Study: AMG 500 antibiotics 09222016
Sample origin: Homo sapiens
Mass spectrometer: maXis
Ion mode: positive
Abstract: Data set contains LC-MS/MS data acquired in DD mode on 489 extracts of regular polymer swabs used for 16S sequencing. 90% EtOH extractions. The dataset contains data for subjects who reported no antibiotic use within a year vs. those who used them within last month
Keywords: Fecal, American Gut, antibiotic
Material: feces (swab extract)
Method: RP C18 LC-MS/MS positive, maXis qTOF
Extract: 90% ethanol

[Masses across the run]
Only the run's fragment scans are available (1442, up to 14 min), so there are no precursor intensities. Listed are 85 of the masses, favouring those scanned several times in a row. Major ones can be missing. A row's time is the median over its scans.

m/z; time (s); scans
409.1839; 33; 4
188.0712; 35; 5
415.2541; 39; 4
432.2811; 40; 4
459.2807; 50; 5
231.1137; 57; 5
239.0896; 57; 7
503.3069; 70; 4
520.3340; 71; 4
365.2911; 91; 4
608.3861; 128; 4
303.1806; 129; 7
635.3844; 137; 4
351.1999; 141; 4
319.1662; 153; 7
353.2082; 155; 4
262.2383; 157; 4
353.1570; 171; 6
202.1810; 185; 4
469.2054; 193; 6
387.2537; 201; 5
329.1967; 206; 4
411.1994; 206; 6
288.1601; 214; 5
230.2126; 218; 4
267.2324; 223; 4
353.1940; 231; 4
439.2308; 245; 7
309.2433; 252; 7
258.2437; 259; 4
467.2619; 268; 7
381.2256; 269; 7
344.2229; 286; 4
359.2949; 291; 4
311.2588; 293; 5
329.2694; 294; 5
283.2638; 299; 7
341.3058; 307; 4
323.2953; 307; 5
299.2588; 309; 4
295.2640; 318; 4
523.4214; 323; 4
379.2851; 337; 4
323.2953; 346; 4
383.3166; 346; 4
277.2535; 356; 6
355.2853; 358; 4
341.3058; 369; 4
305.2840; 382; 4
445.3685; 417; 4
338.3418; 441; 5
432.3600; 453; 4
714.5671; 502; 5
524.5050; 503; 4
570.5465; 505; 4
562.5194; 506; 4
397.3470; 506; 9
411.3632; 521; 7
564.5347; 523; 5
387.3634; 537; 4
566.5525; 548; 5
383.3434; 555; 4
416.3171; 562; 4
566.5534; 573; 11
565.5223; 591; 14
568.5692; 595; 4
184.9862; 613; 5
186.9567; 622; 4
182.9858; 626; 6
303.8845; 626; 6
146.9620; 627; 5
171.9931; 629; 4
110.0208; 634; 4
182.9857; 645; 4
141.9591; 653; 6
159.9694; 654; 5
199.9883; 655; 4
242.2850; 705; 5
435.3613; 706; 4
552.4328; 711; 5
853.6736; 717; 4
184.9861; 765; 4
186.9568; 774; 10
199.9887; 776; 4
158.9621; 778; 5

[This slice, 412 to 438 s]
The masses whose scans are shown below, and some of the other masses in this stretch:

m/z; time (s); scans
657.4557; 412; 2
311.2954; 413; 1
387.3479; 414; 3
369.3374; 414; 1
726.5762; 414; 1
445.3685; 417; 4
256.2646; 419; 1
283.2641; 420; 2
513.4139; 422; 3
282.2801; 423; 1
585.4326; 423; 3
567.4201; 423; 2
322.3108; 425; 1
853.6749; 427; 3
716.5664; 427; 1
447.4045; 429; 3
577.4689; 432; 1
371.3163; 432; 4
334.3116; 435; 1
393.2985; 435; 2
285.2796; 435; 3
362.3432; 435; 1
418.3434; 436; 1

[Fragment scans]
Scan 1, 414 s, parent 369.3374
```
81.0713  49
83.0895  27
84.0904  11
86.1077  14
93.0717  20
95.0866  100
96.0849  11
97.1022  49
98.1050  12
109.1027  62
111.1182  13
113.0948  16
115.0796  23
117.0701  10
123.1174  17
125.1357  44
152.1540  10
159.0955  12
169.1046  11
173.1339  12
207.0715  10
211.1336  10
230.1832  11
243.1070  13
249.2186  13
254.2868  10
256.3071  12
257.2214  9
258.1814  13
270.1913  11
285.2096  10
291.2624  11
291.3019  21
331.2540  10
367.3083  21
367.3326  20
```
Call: Composition C23H45O3+; not identified further.

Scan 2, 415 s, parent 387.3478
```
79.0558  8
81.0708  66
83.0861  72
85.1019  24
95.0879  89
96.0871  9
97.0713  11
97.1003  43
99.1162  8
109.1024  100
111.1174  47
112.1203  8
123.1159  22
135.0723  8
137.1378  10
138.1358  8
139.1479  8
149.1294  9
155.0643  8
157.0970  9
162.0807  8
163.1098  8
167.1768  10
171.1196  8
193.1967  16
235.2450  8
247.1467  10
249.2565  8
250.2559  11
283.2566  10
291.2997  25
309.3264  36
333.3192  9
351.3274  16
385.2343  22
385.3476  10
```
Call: Ion formula probably C23H47O4+. Another ion of the same compound would help confirm this. Confidence 0.89.
Fragment ions: 351.3274 = C23H43O2+ (2 H2O lost) | 193.1967 = C14H25+ | 139.1479 = C10H19+ | 111.1174 = C8H15+ | 109.1024 = C8H13+ | 99.1162 = C7H15+ | 85.1019 = C6H13+ | 83.0861 = C6H11+ | 81.0708 = C6H9+

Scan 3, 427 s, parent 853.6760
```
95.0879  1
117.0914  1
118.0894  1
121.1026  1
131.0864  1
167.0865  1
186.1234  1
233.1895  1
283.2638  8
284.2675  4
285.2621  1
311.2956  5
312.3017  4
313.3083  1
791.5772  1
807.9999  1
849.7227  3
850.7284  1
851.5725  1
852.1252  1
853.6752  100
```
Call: Tentatively CCCCCCCCCCCCCCCCCC(=O)OCCOCCOCCOCCOCCOCCOCCOC(=O)CCCCCCCCCCCCCCC or a related isomer (C48H94O10, [M+Na]+). Confidence 0.70. Class: Glycerolipids. Another ion of the same compound would help confirm this.
Fragment ions: 853.6752 = C48H94NaO10+ (precursor) | 311.2956 = C20H39O2+ | 283.2638 = C18H35O2+ | 167.0865 = C13H11+ | 131.0864 = C10H11+ | 117.0914 = C6H13O2+

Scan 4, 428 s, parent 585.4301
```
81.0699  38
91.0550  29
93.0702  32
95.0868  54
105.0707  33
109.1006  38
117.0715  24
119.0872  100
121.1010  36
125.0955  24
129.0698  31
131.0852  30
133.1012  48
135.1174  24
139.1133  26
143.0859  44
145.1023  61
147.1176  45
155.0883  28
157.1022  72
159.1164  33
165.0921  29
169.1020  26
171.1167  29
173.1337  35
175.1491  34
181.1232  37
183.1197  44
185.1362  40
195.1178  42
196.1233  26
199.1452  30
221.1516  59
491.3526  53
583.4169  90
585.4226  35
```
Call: Ion formula probably C40H57O3+. Confidence 0.56.
Fragment ions: 491.3526 = C33H47O3+ (C7H10 lost) | 195.1178 = C15H15+ | 181.1232 = C11H17O2+ | 175.1491 = C13H19+ | 173.1337 = C13H17+ | 171.1167 = C13H15+ | 169.1020 = C13H13+ | 165.0921 = C10H13O2+ | 159.1164 = C12H15+ | 157.1022 = C12H13+ | 147.1176 = C11H15+ | 145.1023 = C11H13+ | 143.0859 = C11H11+ | 135.1174 = C10H15+ | 133.1012 = C10H13+ | 131.0852 = C10H11+ | 129.0698 = C10H9+ | 125.0955 = C8H13O+ | 121.1010 = C9H13+ | 109.1006 = C8H13+ | 105.0707 = C8H9+ | 95.0868 = C7H11+ | 93.0702 = C7H9+ | 91.0550 = C7H7+ | 81.0699 = C6H9+

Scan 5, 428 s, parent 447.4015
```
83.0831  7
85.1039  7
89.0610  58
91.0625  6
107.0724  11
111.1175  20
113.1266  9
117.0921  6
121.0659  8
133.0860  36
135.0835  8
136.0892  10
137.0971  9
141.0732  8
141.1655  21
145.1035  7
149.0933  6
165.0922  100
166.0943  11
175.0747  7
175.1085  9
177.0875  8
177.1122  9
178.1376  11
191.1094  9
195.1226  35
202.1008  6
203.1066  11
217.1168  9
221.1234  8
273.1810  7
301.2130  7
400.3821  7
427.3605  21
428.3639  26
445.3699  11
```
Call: By mass alone: 165.0922 C10H13O2+, 137.0971 C9H13O+, 121.0659 C8H9O+, 117.0921 C6H13O2+, 111.1175 C8H15+, 89.0610 C4H9O2+.

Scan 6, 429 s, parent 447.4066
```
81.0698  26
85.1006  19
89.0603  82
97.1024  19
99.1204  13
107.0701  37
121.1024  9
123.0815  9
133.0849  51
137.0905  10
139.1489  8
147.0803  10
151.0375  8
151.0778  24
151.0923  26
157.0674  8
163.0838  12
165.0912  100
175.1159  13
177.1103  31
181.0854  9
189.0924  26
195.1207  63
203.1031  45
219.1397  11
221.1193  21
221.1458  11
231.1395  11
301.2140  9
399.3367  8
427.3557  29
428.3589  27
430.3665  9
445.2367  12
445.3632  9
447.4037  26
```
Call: Ion formula probably C26H55O5+. This scan alone may not settle the call.

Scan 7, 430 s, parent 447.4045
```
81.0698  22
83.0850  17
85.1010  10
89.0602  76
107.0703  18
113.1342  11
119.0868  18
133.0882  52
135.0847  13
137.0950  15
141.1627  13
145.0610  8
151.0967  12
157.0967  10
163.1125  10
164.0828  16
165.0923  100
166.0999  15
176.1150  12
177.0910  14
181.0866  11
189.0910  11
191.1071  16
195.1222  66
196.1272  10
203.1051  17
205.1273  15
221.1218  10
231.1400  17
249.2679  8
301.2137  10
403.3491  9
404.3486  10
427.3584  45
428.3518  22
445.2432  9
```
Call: Ion formula probably C26H55O5+.

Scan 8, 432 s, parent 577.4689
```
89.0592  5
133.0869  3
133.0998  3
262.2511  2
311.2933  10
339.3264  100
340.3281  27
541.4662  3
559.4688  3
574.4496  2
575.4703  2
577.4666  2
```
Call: C32H65O8+; most likely C32H64O8 as [M+H]+. No structure assigned. Confidence 0.74.
Fragment ions: 577.4666 = C32H65O8+ (precursor) | 339.3264 = C22H43O2+
Candidates for C32H64O8 [M+H]+, with the chance of each: CCCCCCCCCCCCCCCCCCCC(=O)OCCOCCOCCOCCOCCOCCO (in silico) (0.21) | something else (0.79)

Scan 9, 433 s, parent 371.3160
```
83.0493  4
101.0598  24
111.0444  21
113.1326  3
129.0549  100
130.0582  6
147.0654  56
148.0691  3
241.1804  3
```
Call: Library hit: Di(2-ethylhexyl) adipate; C22H42O4; [M+H]+; CCCCC(CC)COC(=O)CCCCC(=O)OCC(CC)CCCC. (Lipids and lipid-like molecules / Fatty Acyls).
Fragment ions: 241.1804 = C14H25O3+ | 147.0654 = C6H11O4+ | 129.0549 = C6H9O3+ | 111.0444 = C6H7O2+ | 101.0598 = C5H9O2+

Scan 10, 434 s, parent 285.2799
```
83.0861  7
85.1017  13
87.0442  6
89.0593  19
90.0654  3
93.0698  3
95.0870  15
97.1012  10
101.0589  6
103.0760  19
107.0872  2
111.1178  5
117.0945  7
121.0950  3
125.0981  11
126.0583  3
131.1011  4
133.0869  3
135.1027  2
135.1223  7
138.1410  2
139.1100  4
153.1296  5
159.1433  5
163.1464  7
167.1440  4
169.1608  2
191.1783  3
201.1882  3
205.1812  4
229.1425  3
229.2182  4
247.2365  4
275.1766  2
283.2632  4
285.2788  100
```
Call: Composition C18H37O2+; not identified further.

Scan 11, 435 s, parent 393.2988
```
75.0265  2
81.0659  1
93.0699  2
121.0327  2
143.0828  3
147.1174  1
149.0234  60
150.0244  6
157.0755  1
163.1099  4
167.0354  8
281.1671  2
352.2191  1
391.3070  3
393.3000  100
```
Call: Appears at about the same time as scan 9, and together they fit one molecule, C22H42O4, as [M+H]+ there and [M+Na]+ here. The ion is then C22H42NaO4+.

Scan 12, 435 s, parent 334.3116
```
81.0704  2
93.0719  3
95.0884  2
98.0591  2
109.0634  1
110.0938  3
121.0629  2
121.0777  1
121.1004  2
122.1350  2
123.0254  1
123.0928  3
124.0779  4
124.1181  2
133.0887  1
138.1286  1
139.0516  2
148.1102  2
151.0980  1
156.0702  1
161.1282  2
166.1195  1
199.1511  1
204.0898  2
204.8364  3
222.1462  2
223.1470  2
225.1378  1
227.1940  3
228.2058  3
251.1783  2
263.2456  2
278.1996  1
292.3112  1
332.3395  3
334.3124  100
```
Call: By mass alone: 138.1286 C9H16N+, 123.0928 C7H11N2+, 81.0704 C6H9+.

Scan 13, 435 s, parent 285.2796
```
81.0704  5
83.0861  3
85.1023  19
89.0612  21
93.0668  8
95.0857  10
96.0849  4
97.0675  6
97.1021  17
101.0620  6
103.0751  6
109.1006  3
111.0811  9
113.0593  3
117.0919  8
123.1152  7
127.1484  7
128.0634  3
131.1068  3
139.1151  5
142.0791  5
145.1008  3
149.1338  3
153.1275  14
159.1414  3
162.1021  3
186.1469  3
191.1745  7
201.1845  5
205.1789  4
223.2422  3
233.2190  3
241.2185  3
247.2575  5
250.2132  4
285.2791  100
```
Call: Composition C18H37O2+; not identified further.

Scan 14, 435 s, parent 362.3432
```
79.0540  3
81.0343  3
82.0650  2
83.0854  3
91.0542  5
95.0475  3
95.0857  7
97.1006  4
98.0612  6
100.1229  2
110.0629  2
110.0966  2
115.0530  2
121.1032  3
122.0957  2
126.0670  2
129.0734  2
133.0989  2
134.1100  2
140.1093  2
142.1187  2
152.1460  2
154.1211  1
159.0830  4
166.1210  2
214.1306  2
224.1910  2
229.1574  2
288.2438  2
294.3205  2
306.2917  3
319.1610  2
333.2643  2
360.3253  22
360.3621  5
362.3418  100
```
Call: Ion formula probably C24H44NO+. Confidence 0.81.
Fragment ions: 362.3418 = C24H44NO+ (precursor) | 288.2438 = C20H32O+• | 110.0966 = C7H12N+ | 98.0612 = C5H8NO+ | 97.1006 = C7H13+ | 95.0857 = C7H11+ | 91.0542 = C7H7+ | 83.0854 = C6H11+ | 82.0650 = C5H8N+ | 81.0343 = C5H5O+ | 79.0540 = C6H7+

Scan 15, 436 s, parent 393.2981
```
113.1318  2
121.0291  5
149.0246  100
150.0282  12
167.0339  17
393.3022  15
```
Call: Appears at about the same time as scan 9, and the two masses fit one molecule, C22H42O4, as [M+H]+ there and [M+Na]+ here. That would make the ion C22H42NaO4+.

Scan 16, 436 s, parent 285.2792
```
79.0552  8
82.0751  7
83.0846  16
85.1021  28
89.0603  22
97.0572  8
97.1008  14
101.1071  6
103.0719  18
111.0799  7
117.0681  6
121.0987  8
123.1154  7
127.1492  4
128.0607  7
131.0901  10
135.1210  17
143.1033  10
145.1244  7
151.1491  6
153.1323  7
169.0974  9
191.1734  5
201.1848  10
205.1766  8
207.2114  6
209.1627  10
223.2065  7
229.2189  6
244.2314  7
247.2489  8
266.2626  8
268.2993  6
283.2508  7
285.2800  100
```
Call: Composition C18H37O2+; not identified further.

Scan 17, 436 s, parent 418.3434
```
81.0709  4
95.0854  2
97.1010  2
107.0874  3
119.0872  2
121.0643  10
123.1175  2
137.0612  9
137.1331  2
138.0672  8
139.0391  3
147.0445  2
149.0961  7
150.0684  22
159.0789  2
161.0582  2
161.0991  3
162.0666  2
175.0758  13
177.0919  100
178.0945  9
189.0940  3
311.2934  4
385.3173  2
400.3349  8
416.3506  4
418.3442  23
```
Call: Formula candidates: C25H44N3O2+ 0.79; C23H49NO3P+ 0.09. The first would be C25H43N3O2 as [M+H]+. If C25H44N3O2+: assigned ions: 400.3349 C25H42N3O+, 177.0919 C11H13O2+, 175.0758 C11H11O2+, 149.0961 C10H13O+, 138.0672 C6H8N3O+, 121.0643 C8H9O+.

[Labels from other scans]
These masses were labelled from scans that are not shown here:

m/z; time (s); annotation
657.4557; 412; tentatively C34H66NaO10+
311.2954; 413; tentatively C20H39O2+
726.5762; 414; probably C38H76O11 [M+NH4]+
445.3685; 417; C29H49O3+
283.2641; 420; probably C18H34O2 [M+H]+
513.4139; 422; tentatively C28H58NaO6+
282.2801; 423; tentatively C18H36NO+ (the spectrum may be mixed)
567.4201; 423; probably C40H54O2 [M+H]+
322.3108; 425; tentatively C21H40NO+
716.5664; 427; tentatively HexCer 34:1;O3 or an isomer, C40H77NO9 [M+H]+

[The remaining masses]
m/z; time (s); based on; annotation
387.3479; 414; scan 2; tentatively C23H47O4+
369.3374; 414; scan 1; probably C23H45O3+
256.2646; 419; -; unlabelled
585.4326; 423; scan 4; tentatively C40H57O3+
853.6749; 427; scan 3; tentatively CCCCCCCCCCCCCCCCCC(=O)OCCOCCOCCOCCOCCOCCOCCOC(=O)CCCCCCCCCCCCCCC or an isomer, C48H94O10 [M+Na]+, usually a lab contaminant
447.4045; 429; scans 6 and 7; tentatively C26H55O5+
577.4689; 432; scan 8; probably C32H64O8 [M+H]+
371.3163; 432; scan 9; putatively Di(2-ethylhexyl) adipate, C22H42O4 [M+H]+, usually a lab contaminant
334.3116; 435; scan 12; unlabelled
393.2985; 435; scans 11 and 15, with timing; probably [M+Na]+ of the molecule that gives 371.3163 (putatively Di(2-ethylhexyl) adipate), usually a lab contaminant
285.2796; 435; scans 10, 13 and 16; probably C18H37O2+
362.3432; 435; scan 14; tentatively C24H44NO+
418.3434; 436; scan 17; unlabelled

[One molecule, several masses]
- At 432 s, 2 masses probably come from one molecule, putatively Di(2-ethylhexyl) adipate (C22H42O4), usually a lab contaminant: 371.3163 [M+H]+ and 393.2985 [M+Na]+.